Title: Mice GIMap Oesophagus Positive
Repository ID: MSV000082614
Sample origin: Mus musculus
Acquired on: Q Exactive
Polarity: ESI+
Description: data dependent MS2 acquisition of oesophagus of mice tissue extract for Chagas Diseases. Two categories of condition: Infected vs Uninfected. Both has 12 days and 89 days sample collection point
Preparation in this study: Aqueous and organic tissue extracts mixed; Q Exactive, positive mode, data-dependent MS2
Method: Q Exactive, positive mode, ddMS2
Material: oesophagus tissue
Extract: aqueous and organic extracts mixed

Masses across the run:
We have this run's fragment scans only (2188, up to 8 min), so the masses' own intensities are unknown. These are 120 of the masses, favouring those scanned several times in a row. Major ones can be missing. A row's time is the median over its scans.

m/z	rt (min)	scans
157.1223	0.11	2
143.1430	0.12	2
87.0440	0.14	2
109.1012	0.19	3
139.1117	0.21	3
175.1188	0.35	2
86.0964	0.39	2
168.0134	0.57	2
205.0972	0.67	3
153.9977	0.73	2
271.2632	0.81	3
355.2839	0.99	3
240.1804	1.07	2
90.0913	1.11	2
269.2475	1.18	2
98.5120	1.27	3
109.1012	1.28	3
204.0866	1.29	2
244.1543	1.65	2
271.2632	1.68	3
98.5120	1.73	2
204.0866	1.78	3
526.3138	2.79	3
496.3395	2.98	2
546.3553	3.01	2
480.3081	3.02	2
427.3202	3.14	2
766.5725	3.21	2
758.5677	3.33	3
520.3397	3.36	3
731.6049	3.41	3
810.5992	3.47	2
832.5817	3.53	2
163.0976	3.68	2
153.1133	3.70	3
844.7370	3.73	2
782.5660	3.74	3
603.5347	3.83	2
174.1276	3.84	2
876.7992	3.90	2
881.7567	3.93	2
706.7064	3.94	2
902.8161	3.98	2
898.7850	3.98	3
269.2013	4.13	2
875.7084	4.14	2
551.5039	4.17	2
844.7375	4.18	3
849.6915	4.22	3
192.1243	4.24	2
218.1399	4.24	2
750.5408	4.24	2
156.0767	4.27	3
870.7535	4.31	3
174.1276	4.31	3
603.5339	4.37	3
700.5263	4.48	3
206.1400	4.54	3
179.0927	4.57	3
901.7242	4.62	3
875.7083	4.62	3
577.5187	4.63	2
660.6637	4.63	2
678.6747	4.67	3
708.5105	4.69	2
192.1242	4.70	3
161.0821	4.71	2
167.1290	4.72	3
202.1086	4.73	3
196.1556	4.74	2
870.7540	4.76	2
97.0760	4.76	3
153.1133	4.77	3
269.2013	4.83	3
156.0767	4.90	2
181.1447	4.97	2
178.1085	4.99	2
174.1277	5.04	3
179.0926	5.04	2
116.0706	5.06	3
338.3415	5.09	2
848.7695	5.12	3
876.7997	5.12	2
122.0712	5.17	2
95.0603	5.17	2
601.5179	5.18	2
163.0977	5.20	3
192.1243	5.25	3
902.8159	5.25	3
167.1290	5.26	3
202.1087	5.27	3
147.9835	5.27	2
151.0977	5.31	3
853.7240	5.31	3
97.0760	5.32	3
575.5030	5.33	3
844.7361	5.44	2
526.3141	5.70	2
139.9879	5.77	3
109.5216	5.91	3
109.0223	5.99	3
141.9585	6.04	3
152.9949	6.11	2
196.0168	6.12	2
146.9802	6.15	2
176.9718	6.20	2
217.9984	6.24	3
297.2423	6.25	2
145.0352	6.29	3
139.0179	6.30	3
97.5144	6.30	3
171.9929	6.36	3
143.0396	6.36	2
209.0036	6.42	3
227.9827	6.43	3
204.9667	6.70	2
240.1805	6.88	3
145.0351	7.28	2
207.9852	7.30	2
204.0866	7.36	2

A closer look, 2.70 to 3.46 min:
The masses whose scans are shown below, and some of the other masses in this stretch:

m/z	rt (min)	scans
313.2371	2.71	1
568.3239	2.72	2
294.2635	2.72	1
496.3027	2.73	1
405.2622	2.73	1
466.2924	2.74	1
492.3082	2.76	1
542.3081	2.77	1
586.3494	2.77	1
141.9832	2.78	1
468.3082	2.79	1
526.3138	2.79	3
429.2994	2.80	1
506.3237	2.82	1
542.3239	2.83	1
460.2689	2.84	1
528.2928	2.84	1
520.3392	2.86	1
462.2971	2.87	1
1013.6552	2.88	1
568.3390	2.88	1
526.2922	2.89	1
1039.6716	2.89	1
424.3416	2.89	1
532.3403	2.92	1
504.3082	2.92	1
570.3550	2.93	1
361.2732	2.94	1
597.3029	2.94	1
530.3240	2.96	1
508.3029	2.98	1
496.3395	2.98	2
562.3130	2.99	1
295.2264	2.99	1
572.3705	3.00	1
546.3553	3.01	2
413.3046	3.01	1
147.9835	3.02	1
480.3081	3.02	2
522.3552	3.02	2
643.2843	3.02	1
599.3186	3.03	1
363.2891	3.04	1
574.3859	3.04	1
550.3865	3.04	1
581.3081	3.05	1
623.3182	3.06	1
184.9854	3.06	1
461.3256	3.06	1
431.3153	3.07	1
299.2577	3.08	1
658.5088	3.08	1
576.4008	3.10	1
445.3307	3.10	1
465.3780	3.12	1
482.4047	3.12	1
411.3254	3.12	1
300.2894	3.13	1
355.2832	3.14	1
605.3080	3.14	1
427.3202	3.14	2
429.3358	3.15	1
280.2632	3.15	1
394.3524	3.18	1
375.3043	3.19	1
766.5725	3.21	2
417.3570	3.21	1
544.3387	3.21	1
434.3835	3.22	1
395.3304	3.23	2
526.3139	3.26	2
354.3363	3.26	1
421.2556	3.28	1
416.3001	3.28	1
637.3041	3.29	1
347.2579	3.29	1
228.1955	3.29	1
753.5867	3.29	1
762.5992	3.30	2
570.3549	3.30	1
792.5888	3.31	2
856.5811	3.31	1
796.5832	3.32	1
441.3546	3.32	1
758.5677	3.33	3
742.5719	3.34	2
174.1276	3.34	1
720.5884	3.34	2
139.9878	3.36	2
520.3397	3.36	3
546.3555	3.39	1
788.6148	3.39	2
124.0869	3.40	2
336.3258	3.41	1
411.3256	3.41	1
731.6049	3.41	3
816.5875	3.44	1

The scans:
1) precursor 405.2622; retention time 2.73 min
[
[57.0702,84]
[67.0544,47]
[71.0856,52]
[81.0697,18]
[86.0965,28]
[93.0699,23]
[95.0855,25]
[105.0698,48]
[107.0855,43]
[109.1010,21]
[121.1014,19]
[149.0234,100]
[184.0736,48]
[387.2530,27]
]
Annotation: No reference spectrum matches. Formula: undetermined. Fragments with one fitting formula: 121.1014 C9H13+, 109.1010 C8H13+, 107.0855 C8H11+, 105.0698 C8H9+, 95.0855 C7H11+, 93.0699 C7H9+, 86.0965 C5H12N+, 81.0697 C6H9+, 71.0856 C5H11+, 67.0544 C5H7+, 57.0702 C4H9+.

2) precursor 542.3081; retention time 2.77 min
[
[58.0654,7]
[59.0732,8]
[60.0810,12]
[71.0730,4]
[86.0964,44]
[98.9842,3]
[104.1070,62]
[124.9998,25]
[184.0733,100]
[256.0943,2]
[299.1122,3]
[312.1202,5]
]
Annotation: Tentatively the lipid PC 16:0;O2 (C24H48NO10P, [M+H]+). (p = 0.54).
Peak formulas, by exact mass:
312.1202: C11H23NO7P+
184.0733: C5H15NO4P+
124.9998: C2H6O4P+
104.1070: C5H14NO+
86.0964: C5H12N+
60.0810: C3H10N+
58.0654: C3H8N+

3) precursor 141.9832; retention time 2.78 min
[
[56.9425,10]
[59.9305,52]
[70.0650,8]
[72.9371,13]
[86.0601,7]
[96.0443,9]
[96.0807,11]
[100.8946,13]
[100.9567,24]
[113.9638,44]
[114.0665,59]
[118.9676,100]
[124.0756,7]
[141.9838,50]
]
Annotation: Reads as inorganic or metal-containing ion. This scan alone may not settle the call. (p = 0.78)

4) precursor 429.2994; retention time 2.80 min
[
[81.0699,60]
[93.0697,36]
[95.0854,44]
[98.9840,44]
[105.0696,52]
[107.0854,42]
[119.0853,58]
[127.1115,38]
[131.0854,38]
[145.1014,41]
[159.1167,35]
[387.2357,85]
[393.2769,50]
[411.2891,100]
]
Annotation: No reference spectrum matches. Formula: undetermined. Precursor loses H2O to 411.2891. Fragments with one fitting formula: 159.1167 C12H15+, 145.1014 C11H13+, 131.0854 C10H11+, 127.1115 C8H15O+, 119.0853 C9H11+, 107.0854 C8H11+, 105.0696 C8H9+, 95.0854 C7H11+, 93.0697 C7H9+, 81.0699 C6H9+.

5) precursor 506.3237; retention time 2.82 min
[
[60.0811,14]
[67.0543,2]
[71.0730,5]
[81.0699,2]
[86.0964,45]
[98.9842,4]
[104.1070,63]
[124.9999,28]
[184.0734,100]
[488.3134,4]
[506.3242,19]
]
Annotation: Fragments are those of a lysophosphatidylcholine. Mass fits LPC 17:2, C25H48NO7P, as [M+H]+.
Peak formulas, by exact mass:
506.3242: precursor
488.3134: C25H47NO6P+ (loss of H2O)
184.0734: C5H15NO4P+
124.9999: C2H6O4P+
104.1070: C5H14NO+
86.0964: C5H12N+
60.0811: C3H10N+

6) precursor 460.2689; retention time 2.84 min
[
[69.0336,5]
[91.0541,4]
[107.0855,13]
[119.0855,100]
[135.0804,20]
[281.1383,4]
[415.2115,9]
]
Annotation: The ion is best explained as C26H38NO6+.
Peak formulas, by exact mass:
415.2115: C24H31O6+ (loss of C2H7N)
135.0804: C9H11O+
119.0855: C9H11+
107.0855: C8H11+
69.0336: C4H5O+

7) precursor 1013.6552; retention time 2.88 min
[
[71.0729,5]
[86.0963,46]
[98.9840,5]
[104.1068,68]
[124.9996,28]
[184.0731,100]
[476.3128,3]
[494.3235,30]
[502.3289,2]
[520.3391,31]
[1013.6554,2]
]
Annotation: Likely the lipid LPC 16:0 (C24H50NO7P, [2M+Na]+). Another ion of the same compound would help confirm this. (p = 0.78).
Peak formulas, by exact mass:
1013.6554: precursor
104.1068: C5H14NO+
86.0963: C5H12N+

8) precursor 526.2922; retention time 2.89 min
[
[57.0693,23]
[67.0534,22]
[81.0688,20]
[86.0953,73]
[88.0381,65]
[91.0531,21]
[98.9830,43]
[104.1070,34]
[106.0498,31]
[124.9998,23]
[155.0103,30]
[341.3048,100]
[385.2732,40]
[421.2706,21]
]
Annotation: The ion is C27H45NO7P+. (p = 0.91). Likely class: Glycerophospholipids.
Peak formulas, by exact mass:
421.2706: C21H42O6P+ (loss of C6H3NO)
385.2732: C25H37O3+ (loss of C2H8NO4P)
341.3048: C21H41O3+ (loss of C6H4NO4P)
155.0103: C3H8O5P+
124.9998: C2H6O4P+
106.0498: C3H8NO3+
104.1070: C5H14NO+
67.0534: C5H7+
57.0693: C4H9+

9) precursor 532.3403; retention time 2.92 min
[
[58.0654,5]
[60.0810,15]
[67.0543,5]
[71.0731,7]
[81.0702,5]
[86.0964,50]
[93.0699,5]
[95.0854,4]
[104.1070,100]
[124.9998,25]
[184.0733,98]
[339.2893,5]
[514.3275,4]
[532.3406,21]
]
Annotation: lysophosphatidylcholine; LPC 19:3; C27H50NO7P; [M+H]+. The chain is known only by its carbons and double bonds.
Peak formulas, by exact mass:
532.3406: precursor
514.3275: C27H49NO6P+ (loss of H2O)
339.2893: C21H39O3+ (loss of C6H12NO4P)
184.0733: C5H15NO4P+
124.9998: C2H6O4P+
104.1070: C5H14NO+
95.0854: C7H11+
93.0699: C7H9+
86.0964: C5H12N+
81.0702: C6H9+
67.0543: C5H7+
60.0810: C3H10N+
58.0654: C3H8N+

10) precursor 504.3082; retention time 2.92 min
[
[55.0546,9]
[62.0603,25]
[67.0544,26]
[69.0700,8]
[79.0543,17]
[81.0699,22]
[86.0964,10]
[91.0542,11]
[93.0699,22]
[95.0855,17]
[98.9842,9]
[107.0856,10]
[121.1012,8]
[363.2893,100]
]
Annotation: Fragments are those of a lysophosphatidylethanolamine. Mass fits LPE 20:3, C25H46NO7P, as [M+H]+.
Peak formulas, by exact mass:
363.2893: C23H39O3+ (loss of C2H8NO4P)
121.1012: C9H13+
107.0856: C8H11+
98.9842: H4O4P+
95.0855: C7H11+
93.0699: C7H9+
91.0542: C7H7+
81.0699: C6H9+
79.0543: C6H7+
69.0700: C5H9+
67.0544: C5H7+
62.0603: C2H8NO+
55.0546: C4H7+

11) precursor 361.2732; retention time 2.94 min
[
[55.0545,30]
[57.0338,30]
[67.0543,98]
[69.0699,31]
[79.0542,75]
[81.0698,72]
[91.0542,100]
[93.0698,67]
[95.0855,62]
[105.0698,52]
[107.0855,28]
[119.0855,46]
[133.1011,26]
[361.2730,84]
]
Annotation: The ion is C23H37O3+. (p = 1.00).
Peak formulas, by exact mass:
361.2730: precursor
133.1011: C10H13+
119.0855: C9H11+
107.0855: C8H11+
105.0698: C8H9+
95.0855: C7H11+
93.0698: C7H9+
91.0542: C7H7+
81.0698: C6H9+
79.0542: C6H7+
69.0699: C5H9+
67.0543: C5H7+
57.0338: C3H5O+
55.0545: C4H7+

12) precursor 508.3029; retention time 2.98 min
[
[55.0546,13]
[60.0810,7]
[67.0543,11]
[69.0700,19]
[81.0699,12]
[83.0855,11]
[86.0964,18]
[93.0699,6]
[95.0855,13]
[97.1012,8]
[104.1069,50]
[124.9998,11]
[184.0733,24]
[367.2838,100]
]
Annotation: The ion is C24H47NO8P+. (p = 0.98).
Peak formulas, by exact mass:
367.2838: C22H39O4+ (loss of C2H8NO4P)
184.0733: C5H15NO4P+
124.9998: C2H6O4P+
104.1069: C5H14NO+
97.1012: C7H13+
95.0855: C7H11+
93.0699: C7H9+
86.0964: C5H12N+
83.0855: C6H11+
81.0699: C6H9+
69.0700: C5H9+
67.0543: C5H7+
60.0810: C3H10N+
55.0546: C4H7+

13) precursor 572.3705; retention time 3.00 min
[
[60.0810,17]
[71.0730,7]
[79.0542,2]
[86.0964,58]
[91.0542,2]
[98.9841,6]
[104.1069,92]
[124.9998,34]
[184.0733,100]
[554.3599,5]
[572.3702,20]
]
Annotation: The ion is C28H56NNaO7P+. (p = 0.96). Likely class: Glycerophospholipids. Another ion of the same compound would help confirm this.
Peak formulas, by exact mass:
572.3702: precursor
554.3599: C28H54NNaO6P+ (loss of H2O)
104.1069: C5H14NO+
86.0964: C5H12N+
60.0810: C3H10N+

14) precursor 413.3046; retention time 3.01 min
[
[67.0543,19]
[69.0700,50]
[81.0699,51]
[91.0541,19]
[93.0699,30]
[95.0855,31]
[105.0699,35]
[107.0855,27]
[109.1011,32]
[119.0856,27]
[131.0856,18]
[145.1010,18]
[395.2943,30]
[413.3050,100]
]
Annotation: Precursor ion composition C27H41O3+; no structure assigned.
Peak formulas, by exact mass:
413.3050: precursor
395.2943: C27H39O2+ (loss of H2O)
145.1010: C11H13+
131.0856: C10H11+
119.0856: C9H11+
109.1011: C8H13+
107.0855: C8H11+
105.0699: C8H9+
95.0855: C7H11+
93.0699: C7H9+
91.0541: C7H7+
81.0699: C6H9+
69.0700: C5H9+
67.0543: C5H7+

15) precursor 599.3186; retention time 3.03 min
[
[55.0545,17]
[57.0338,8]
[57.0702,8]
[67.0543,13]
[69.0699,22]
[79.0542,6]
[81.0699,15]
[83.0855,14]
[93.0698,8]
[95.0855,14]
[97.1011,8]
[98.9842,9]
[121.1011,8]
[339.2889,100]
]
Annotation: Lipid LPI 18:1 (C27H51O12P, [M+H]+); chains and positions are not fixed. (p = 0.95).
Peak formulas, by exact mass:
339.2889: C21H39O3+
121.1011: C9H13+
98.9842: H4O4P+
97.1011: C7H13+
95.0855: C7H11+
93.0698: C7H9+
83.0855: C6H11+
81.0699: C6H9+
79.0542: C6H7+
69.0699: C5H9+
67.0543: C5H7+
57.0702: C4H9+
57.0338: C3H5O+
55.0545: C4H7+

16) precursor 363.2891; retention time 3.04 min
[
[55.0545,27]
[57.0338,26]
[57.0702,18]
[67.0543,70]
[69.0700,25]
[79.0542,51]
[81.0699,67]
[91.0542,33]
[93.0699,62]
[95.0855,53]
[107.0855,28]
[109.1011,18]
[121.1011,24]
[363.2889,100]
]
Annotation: The ion is C23H39O3+. (p = 1.00).
Peak formulas, by exact mass:
363.2889: precursor
121.1011: C9H13+
109.1011: C8H13+
107.0855: C8H11+
95.0855: C7H11+
93.0699: C7H9+
91.0542: C7H7+
81.0699: C6H9+
79.0542: C6H7+
69.0700: C5H9+
67.0543: C5H7+
57.0702: C4H9+
57.0338: C3H5O+
55.0545: C4H7+

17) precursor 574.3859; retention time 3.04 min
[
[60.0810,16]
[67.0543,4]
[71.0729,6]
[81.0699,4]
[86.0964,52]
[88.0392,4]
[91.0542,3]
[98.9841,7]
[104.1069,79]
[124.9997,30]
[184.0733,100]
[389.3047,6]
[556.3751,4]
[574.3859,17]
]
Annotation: Level 3: LPC 22:3 | C30H56NO7P | [M+H]+.
Peak formulas, by exact mass:
574.3859: precursor
389.3047: C25H41O3+
184.0733: C5H15NO4P+
124.9997: C2H6O4P+
104.1069: C5H14NO+
98.9841: H4O4P+
88.0392: C3H6NO2+
86.0964: C5H12N+
67.0543: C5H7+
60.0810: C3H10N+

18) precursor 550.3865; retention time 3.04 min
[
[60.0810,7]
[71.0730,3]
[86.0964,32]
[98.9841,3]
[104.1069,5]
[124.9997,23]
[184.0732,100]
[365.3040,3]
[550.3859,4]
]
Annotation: Level 3: LPC 20:1 | C28H56NO7P | [M+H]+.
Peak formulas, by exact mass:
550.3859: precursor
184.0732: C5H15NO4P+
124.9997: C2H6O4P+
104.1069: C5H14NO+
86.0964: C5H12N+
60.0810: C3H10N+

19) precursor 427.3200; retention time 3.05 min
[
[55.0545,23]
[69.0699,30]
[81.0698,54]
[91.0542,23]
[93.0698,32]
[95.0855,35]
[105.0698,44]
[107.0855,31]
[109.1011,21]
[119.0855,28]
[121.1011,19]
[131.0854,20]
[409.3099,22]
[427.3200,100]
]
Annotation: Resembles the [M+H-H2O]+ spectrum of enoxolone (CC1(C(=O)O)CCC2(C)CCC3(C)C(=CC(=O)C4C5(C)CCC(O)C(C)(C)C5CCC43C)C2C1, m/z 453.3363); the precursor differs by -C2H2. That gives C28H43O3+. The formula is firmer than the structure.
Peak formulas, by exact mass:
427.3200: precursor
409.3099: C28H41O2+ (loss of H2O)
131.0854: C10H11+
121.1011: C9H13+
119.0855: C9H11+
109.1011: C8H13+
107.0855: C8H11+
105.0698: C8H9+
95.0855: C7H11+
93.0698: C7H9+
91.0542: C7H7+
81.0698: C6H9+
69.0699: C5H9+
55.0545: C4H7+

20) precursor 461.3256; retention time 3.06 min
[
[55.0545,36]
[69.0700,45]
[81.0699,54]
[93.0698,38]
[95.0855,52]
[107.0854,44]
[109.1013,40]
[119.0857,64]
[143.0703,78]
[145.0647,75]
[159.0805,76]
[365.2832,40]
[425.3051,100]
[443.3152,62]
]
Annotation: The ion is C28H45O5+. (p = 0.99).
Peak formulas, by exact mass:
443.3152: C28H43O4+ (loss of H2O)
425.3051: C28H41O3+ (loss of 2 H2O)
365.2832: C26H37O+
159.0805: C11H11O+
145.0647: C10H9O+
143.0703: C7H11O3+
119.0857: C9H11+
109.1013: C8H13+
107.0854: C8H11+
95.0855: C7H11+
93.0698: C7H9+
81.0699: C6H9+
69.0700: C5H9+
55.0545: C4H7+

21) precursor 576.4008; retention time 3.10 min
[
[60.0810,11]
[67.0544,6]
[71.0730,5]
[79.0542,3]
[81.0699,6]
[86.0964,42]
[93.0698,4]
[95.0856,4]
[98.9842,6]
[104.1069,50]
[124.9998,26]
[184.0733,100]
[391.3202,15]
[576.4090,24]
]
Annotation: lysophosphatidylcholine; LPC 22:2; C30H58NO7P; [M+H]+.
Peak formulas, by exact mass:
576.4090: precursor
391.3202: C25H43O3+
184.0733: C5H15NO4P+
124.9998: C2H6O4P+
104.1069: C5H14NO+
98.9842: H4O4P+
95.0856: C7H11+
86.0964: C5H12N+
81.0699: C6H9+
67.0544: C5H7+
60.0810: C3H10N+

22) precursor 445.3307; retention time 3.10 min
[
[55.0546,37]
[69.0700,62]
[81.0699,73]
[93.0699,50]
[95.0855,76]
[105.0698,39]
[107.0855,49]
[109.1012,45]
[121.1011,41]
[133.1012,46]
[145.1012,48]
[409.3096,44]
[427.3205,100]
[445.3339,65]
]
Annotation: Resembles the [M+H-H2O]+ spectrum of Deoxycholic acid (CC(CCC(=O)O)C1CCC2C3CCC4CC(O)CCC4(C)C3CC(O)C12C, m/z 375.2894); the precursor differs by +C4H6O. Ion formula C28H45O4+. The link is tentative.
Peak formulas, by exact mass:
445.3339: precursor
427.3205: C28H43O3+ (loss of H2O)
409.3096: C28H41O2+ (loss of 2 H2O)
145.1012: C11H13+
133.1012: C10H13+
121.1011: C9H13+
109.1012: C8H13+
107.0855: C8H11+
105.0698: C8H9+
95.0855: C7H11+
93.0699: C7H9+
81.0699: C6H9+
69.0700: C5H9+
55.0546: C4H7+

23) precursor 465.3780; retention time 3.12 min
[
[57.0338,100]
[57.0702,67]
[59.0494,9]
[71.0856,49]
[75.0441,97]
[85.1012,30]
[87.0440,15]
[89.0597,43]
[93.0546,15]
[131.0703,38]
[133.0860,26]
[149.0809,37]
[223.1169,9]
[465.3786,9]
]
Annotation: [M+H]+ of C25H52O7; a weak lead is CCCCCCCCCCCCCCCCOCC(O)COCC(O)COCC(O)CO or something close to it. (p = 0.56). Likely class: Glycerolipids.
Peak formulas, by exact mass:
465.3786: precursor
223.1169: C9H19O6+
149.0809: C6H13O4+
131.0703: C6H11O3+
93.0546: C3H9O3+
87.0440: C4H7O2+
85.1012: C6H13+
75.0441: C3H7O2+
71.0856: C5H11+
59.0494: C3H7O+
57.0702: C4H9+
57.0338: C3H5O+

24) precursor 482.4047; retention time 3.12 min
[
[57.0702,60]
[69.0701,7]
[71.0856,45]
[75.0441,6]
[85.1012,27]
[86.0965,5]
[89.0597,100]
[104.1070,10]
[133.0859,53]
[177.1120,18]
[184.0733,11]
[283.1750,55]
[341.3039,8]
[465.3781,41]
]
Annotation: Appears at about the same time as scan 23, and the two masses fit one molecule, C25H52O7, as [M+H]+ there and [M+NH4]+ here. So this ion is probably C25H56NO7+.
Peak formulas, by exact mass:
465.3781: C25H53O7+ (loss of NH3)
283.1750: C12H27O7+ (loss of C13H29N)
85.1012: C6H13+
75.0441: C3H7O2+
71.0856: C5H11+
69.0701: C5H9+
57.0702: C4H9+

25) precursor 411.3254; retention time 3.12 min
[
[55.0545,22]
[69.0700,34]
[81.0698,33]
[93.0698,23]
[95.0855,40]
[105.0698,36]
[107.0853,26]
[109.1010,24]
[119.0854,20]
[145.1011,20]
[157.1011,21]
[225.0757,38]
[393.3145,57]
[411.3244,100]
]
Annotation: The ion is C28H43O2+. (p = 1.00).
Peak formulas, by exact mass:
411.3244: precursor
393.3145: C28H41O+ (loss of H2O)
157.1011: C12H13+
145.1011: C11H13+
119.0854: C9H11+
109.1010: C8H13+
107.0853: C8H11+
105.0698: C8H9+
95.0855: C7H11+
93.0698: C7H9+
81.0698: C6H9+
69.0700: C5H9+
55.0545: C4H7+

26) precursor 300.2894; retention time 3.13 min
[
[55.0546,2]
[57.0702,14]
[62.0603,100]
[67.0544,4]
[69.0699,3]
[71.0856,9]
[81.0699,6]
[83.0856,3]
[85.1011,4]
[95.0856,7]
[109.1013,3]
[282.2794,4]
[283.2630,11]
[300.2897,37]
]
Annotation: Palmitoylethanolamide, C18H37NO2, [M+H]+, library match (level 2). SMILES C(CCC)CCCCCCCCCCCC(=O)NCCO In shorthand, NAE 16:0. Branching and double-bond position are not determined by this spectrum. (Carboximidic acids and derivatives).
Peak formulas, by exact mass:
300.2897: precursor
283.2630: C18H35O2+ (loss of NH3)
282.2794: C18H36NO+ (loss of H2O)
109.1013: C8H13+
95.0856: C7H11+
85.1011: C6H13+
83.0856: C6H11+
81.0699: C6H9+
71.0856: C5H11+
69.0699: C5H9+
67.0544: C5H7+
62.0603: C2H8NO+
57.0702: C4H9+
55.0546: C4H7+

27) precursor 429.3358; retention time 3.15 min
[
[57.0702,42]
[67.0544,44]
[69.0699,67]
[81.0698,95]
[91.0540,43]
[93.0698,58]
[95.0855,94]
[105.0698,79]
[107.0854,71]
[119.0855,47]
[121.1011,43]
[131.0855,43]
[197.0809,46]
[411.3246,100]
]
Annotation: Level 4: C28H44O3 | [M+H]+.
Peak formulas, by exact mass:
411.3246: C28H43O2+ (loss of H2O)
131.0855: C10H11+
121.1011: C9H13+
119.0855: C9H11+
107.0854: C8H11+
105.0698: C8H9+
95.0855: C7H11+
93.0698: C7H9+
91.0540: C7H7+
81.0698: C6H9+
69.0699: C5H9+
67.0544: C5H7+
57.0702: C4H9+

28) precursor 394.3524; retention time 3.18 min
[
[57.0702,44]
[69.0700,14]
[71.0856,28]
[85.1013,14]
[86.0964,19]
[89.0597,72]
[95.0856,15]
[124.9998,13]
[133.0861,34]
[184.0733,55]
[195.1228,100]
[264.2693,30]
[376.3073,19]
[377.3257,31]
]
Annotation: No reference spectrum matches. Formula: undetermined. Precursor loses NH3 to 377.3257. Fragments with one fitting formula: 133.0861 C6H13O3+, 95.0856 C7H11+, 89.0597 C4H9O2+, 86.0964 C5H12N+, 85.1013 C6H13+, 71.0856 C5H11+, 69.0700 C5H9+, 57.0702 C4H9+. Commonly read as 133.0861 (polyethylene glycol unit), 89.0597 (polyethylene glycol unit), though other structures fit.

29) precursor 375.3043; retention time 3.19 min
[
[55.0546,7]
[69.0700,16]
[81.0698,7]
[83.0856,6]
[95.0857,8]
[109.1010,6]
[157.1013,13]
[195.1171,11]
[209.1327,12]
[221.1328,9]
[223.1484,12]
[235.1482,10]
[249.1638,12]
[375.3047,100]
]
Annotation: The ion is C28H39+. (p = 1.00).
Peak formulas, by exact mass:
375.3047: precursor
249.1638: C19H21+ (loss of C9H18)
235.1482: C18H19+ (loss of C10H20)
223.1484: C17H19+ (loss of C11H20)
221.1328: C17H17+ (loss of C11H22)
209.1327: C16H17+ (loss of C12H22)
195.1171: C15H15+ (loss of C13H24)
157.1013: C12H13+
109.1010: C8H13+
95.0857: C7H11+
83.0856: C6H11+
81.0698: C6H9+
69.0700: C5H9+
55.0546: C4H7+

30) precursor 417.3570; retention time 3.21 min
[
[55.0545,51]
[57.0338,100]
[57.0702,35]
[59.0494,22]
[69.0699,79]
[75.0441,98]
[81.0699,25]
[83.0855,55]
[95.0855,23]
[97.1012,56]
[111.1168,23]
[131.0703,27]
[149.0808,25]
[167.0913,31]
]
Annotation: Ion formula probably C24H49O5+. (p = 0.87). Likely class: Glycerolipids.
Peak formulas, by exact mass:
167.0913: C6H15O5+
149.0808: C6H13O4+
131.0703: C6H11O3+
111.1168: C8H15+
97.1012: C7H13+
95.0855: C7H11+
83.0855: C6H11+
81.0699: C6H9+
75.0441: C3H7O2+
69.0699: C5H9+
59.0494: C3H7O+
57.0702: C4H9+
57.0338: C3H5O+
55.0545: C4H7+

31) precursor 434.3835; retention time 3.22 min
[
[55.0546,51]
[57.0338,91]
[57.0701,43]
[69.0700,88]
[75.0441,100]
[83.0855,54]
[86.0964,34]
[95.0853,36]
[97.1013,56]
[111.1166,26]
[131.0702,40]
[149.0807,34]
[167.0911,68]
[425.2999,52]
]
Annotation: The ion is C24H52NO5+. (p = 0.96). Likely class: Glycerolipids.
Peak formulas, by exact mass:
167.0911: C6H15O5+
149.0807: C6H13O4+
131.0702: C6H11O3+
111.1166: C8H15+
97.1013: C7H13+
95.0853: C7H11+
83.0855: C6H11+
75.0441: C3H7O2+
69.0700: C5H9+
57.0701: C4H9+
57.0338: C3H5O+
55.0546: C4H7+

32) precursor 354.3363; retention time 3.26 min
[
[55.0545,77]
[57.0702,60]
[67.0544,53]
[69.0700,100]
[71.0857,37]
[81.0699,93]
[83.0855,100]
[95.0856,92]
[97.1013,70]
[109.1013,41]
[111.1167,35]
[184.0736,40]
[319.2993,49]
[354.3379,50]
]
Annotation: Formula only (level 4): C22H43NO2, [M+H]+.
Peak formulas, by exact mass:
354.3379: precursor
319.2993: C22H39O+ (loss of H2O + NH3)
111.1167: C8H15+
109.1013: C8H13+
97.1013: C7H13+
95.0856: C7H11+
83.0855: C6H11+
81.0699: C6H9+
71.0857: C5H11+
69.0700: C5H9+
67.0544: C5H7+
57.0702: C4H9+
55.0545: C4H7+

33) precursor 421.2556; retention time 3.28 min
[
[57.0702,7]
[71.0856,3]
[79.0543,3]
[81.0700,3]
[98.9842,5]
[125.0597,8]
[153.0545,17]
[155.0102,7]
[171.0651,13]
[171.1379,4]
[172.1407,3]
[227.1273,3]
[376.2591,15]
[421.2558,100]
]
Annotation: The ion is C22H38NaO6+. (p = 0.91). Likely class: Carboxylic acids and derivatives. Another ion of the same compound would help confirm this.
Peak formulas, by exact mass:
421.2558: precursor
227.1273: C12H19O4+ (loss of C10H19NaO2)
171.1379: C10H19O2+
171.0651: C8H11O4+
153.0545: C8H9O3+
125.0597: C7H9O2+
81.0700: C6H9+
79.0543: C6H7+
71.0856: C5H11+
57.0702: C4H9+

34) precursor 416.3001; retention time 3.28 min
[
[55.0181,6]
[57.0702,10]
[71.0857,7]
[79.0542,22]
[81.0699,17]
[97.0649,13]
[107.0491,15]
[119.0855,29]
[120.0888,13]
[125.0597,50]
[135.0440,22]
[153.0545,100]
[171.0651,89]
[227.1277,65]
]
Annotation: The ion is C22H42NO6+. (p = 0.94). Likely class: Carboxylic acids and derivatives.
Peak formulas, by exact mass:
227.1277: C12H19O4+ (loss of C10H23NO2)
171.0651: C8H11O4+
153.0545: C8H9O3+
135.0440: C8H7O2+
125.0597: C7H9O2+
119.0855: C9H11+
107.0491: C7H7O+
97.0649: C6H9O+
81.0699: C6H9+
79.0542: C6H7+
71.0857: C5H11+
57.0702: C4H9+
55.0181: C3H3O+

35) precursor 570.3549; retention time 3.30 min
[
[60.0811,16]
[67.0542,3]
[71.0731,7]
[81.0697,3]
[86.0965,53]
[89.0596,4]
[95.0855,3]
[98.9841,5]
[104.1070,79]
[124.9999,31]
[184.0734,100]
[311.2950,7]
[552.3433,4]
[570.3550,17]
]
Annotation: The ion is C30H53NO7P+. (p = 1.00). Likely class: Glycerophospholipids.
Peak formulas, by exact mass:
570.3550: precursor
552.3433: C30H51NO6P+ (loss of H2O)
311.2950: C20H39O2+
184.0734: C5H15NO4P+
124.9999: C2H6O4P+
104.1070: C5H14NO+
98.9841: H4O4P+
86.0965: C5H12N+
60.0811: C3H10N+

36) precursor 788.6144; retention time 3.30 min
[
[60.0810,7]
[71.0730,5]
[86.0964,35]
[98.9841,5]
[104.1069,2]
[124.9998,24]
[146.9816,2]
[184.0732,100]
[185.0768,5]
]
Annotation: Lipid PC 36:1 (C44H86NO8P, [M+H]+); chains and positions are not fixed. (p = 0.97).
Peak formulas, by exact mass:
184.0732: C5H15NO4P+
124.9998: C2H6O4P+
98.9841: H4O4P+
86.0964: C5H12N+
60.0810: C3H10N+

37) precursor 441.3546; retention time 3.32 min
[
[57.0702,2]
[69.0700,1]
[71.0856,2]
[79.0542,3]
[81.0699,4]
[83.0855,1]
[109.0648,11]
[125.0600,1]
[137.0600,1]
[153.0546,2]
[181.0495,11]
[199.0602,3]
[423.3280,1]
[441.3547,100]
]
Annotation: [M+Na]+ of C24H50O5; a weak lead is 3-(2-hydroxy-3-octadecoxypropoxy)propane-1,2-diol, CCCCCCCCCCCCCCCCCCOCC(O)COCC(O)CO or something close to it. (p = 0.52). Likely class: Glycerolipids. Another ion of the same compound would help confirm this.
Peak formulas, by exact mass:
441.3547: precursor
125.0600: C7H9O2+
109.0648: C7H9O+
83.0855: C6H11+
81.0699: C6H9+
79.0542: C6H7+
71.0856: C5H11+
69.0700: C5H9+
57.0702: C4H9+

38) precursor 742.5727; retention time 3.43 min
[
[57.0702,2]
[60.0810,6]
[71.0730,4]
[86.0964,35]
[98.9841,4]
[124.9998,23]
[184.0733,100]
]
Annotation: The ion is C40H82NNaO7P+. (p = 0.98). Likely class: Glycerophospholipids. Another ion of the same compound would help confirm this.
Peak formulas, by exact mass:
86.0964: C5H12N+
60.0810: C3H10N+

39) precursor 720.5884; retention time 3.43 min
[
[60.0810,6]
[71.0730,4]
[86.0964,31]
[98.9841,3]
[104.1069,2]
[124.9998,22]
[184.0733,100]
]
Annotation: [M+H]+ of PC O-32:0, C40H82NO7P (rule-based lipid annotation).
Peak formulas, by exact mass:
184.0733: C5H15NO4P+
124.9998: C2H6O4P+
86.0964: C5H12N+
60.0810: C3H10N+

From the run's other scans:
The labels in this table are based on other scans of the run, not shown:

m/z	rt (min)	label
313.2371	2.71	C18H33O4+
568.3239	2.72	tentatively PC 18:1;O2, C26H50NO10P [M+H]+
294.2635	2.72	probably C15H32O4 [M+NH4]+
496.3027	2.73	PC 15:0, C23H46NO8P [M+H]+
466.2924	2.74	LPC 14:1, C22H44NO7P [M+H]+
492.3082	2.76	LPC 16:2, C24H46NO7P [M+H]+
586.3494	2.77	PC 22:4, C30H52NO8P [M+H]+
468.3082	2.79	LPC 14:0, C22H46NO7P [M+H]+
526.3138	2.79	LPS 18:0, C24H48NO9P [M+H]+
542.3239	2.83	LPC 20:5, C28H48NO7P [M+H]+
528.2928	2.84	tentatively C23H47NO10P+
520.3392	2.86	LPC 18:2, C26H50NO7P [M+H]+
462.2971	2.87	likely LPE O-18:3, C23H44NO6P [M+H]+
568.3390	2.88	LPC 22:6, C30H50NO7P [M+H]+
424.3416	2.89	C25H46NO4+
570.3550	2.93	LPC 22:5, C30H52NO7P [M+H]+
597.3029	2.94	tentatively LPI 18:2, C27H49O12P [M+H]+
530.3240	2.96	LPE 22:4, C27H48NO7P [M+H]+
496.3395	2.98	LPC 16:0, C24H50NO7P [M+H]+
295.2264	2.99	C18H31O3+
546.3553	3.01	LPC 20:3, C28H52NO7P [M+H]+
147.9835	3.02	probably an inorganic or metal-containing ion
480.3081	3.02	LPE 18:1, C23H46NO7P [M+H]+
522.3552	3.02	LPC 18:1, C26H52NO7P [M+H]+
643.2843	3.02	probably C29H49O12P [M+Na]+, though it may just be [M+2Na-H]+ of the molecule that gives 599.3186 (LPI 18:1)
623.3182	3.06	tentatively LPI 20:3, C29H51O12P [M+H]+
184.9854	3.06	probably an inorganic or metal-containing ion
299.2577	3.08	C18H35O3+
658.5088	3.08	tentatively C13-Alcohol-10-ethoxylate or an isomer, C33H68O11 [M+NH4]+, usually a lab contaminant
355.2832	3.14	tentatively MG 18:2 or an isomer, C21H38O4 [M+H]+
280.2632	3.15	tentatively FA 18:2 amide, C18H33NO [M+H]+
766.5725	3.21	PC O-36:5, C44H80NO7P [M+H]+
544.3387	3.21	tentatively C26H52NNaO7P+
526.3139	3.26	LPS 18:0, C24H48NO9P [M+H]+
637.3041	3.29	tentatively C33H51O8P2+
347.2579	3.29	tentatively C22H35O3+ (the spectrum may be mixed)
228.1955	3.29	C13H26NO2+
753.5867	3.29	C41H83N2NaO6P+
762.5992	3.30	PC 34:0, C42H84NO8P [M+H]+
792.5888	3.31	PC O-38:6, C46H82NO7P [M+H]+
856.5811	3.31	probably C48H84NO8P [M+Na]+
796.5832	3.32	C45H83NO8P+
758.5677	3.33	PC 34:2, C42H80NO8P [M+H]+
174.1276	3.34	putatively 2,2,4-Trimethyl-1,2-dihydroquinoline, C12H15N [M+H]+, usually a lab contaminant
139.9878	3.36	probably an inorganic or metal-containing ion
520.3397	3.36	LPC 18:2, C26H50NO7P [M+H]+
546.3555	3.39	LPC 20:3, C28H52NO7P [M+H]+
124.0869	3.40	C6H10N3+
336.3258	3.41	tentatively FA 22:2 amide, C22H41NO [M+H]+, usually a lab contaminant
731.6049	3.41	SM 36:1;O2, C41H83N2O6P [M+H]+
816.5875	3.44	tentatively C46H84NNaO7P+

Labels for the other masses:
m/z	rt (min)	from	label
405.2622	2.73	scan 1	no label
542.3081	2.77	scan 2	tentatively PC 16:0;O2, C24H48NO10P [M+H]+
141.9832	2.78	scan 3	probably an inorganic or metal-containing ion
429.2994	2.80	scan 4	no label
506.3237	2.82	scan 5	LPC 17:2, C25H48NO7P [M+H]+
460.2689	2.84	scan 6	C26H38NO6+
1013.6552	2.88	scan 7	likely LPC 16:0, C24H50NO7P [2M+Na]+
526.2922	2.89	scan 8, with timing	C27H45NO7P+, though it may just be [M+Na]+ of the molecule that gives 504.3082 (LPE 20:3)
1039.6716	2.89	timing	probably [2M+H]+ of the molecule that gives 520.3392 (LPC 18:2)
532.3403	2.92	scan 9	LPC 19:3, C27H50NO7P [M+H]+
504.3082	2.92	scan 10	LPE 20:3, C25H46NO7P [M+H]+
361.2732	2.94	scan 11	C23H37O3+
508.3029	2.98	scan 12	C24H47NO8P+
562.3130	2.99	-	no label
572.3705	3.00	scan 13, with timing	probably [M+Na]+ of the molecule that gives 550.3865 (LPC 20:1)
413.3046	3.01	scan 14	C27H41O3+
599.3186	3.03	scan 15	LPI 18:1, C27H51O12P [M+H]+
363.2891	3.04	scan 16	C23H39O3+
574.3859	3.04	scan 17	LPC 22:3, C30H56NO7P [M+H]+
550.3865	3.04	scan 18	LPC 20:1, C28H56NO7P [M+H]+
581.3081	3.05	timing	probably [M+H-H2O]+ of the molecule that gives 599.3186 (LPI 18:1)
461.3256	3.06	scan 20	C28H45O5+
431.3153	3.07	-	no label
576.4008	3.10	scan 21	LPC 22:2, C30H58NO7P [M+H]+
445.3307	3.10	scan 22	C28H45O4+
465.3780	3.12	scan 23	tentatively CCCCCCCCCCCCCCCCOCC(O)COCC(O)COCC(O)CO or an isomer, C25H52O7 [M+H]+
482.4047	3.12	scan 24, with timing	probably [M+NH4]+ of the molecule that gives 465.3780 (tentatively CCCCCCCCCCCCCCCCOCC(O)COCC(O)COCC(O)CO or an isomer)
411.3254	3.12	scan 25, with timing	probably [M+H-H2O]+ of the molecule that gives 429.3358 (C28H44O3)
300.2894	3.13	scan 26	putatively Palmitoylethanolamide or an isomer, C18H37NO2 [M+H]+
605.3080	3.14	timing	probably [M+H-H2O]+ of the molecule that gives 623.3182 (tentatively LPI 20:3)
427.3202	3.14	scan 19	C28H43O3+
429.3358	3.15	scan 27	probably C28H44O3 [M+H]+
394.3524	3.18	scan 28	no label
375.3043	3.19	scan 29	C28H39+
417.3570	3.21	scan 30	tentatively C24H49O5+
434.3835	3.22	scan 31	C24H52NO5+
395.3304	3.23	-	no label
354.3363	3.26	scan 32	probably C22H43NO2 [M+H]+
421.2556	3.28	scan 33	probably C22H38NaO6+
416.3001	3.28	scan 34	C22H42NO6+
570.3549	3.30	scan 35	C30H53NO7P+
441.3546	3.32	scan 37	tentatively 3-(2-hydroxy-3-octadecoxypropoxy)propane-1,2-diol or an isomer, C24H50O5 [M+Na]+, usually a lab contaminant
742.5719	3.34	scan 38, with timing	probably [M+Na]+ of the molecule that gives 720.5884 (PC O-32:0)
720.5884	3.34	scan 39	PC O-32:0, C40H82NO7P [M+H]+
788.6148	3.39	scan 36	PC 36:1, C44H86NO8P [M+H]+
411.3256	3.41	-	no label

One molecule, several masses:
- At 2.86 min, 2 masses probably come from one molecule, LPC 18:2 (C26H50NO7P): 520.3392 [M+H]+ and 1039.6716 [2M+H]+.
- At 3.03 min, 2 masses probably come from one molecule, LPI 18:1 (C27H51O12P): 599.3186 [M+H]+ and 581.3081 [M+H-H2O]+.
- At 3.04 min, 2 masses probably come from one molecule, LPC 20:1 (C28H56NO7P): 550.3865 [M+H]+ and 572.3705 [M+Na]+.
- At 3.06 min, 2 masses probably come from one molecule, tentatively LPI 20:3 (C29H51O12P): 623.3182 [M+H]+ and 605.3080 [M+H-H2O]+.
- At 3.12 min, 2 masses probably come from one molecule, tentatively CCCCCCCCCCCCCCCCOCC(O)COCC(O)COCC(O)CO or an isomer (C25H52O7): 465.3780 [M+H]+ and 482.4047 [M+NH4]+.
- At 3.15 min, 2 masses probably come from one molecule, C28H44O3: 429.3358 [M+H]+ and 411.3254 [M+H-H2O]+.
- At 3.34 min, 2 masses probably come from one molecule, PC O-32:0 (C40H82NO7P): 720.5884 [M+H]+ and 742.5719 [M+Na]+.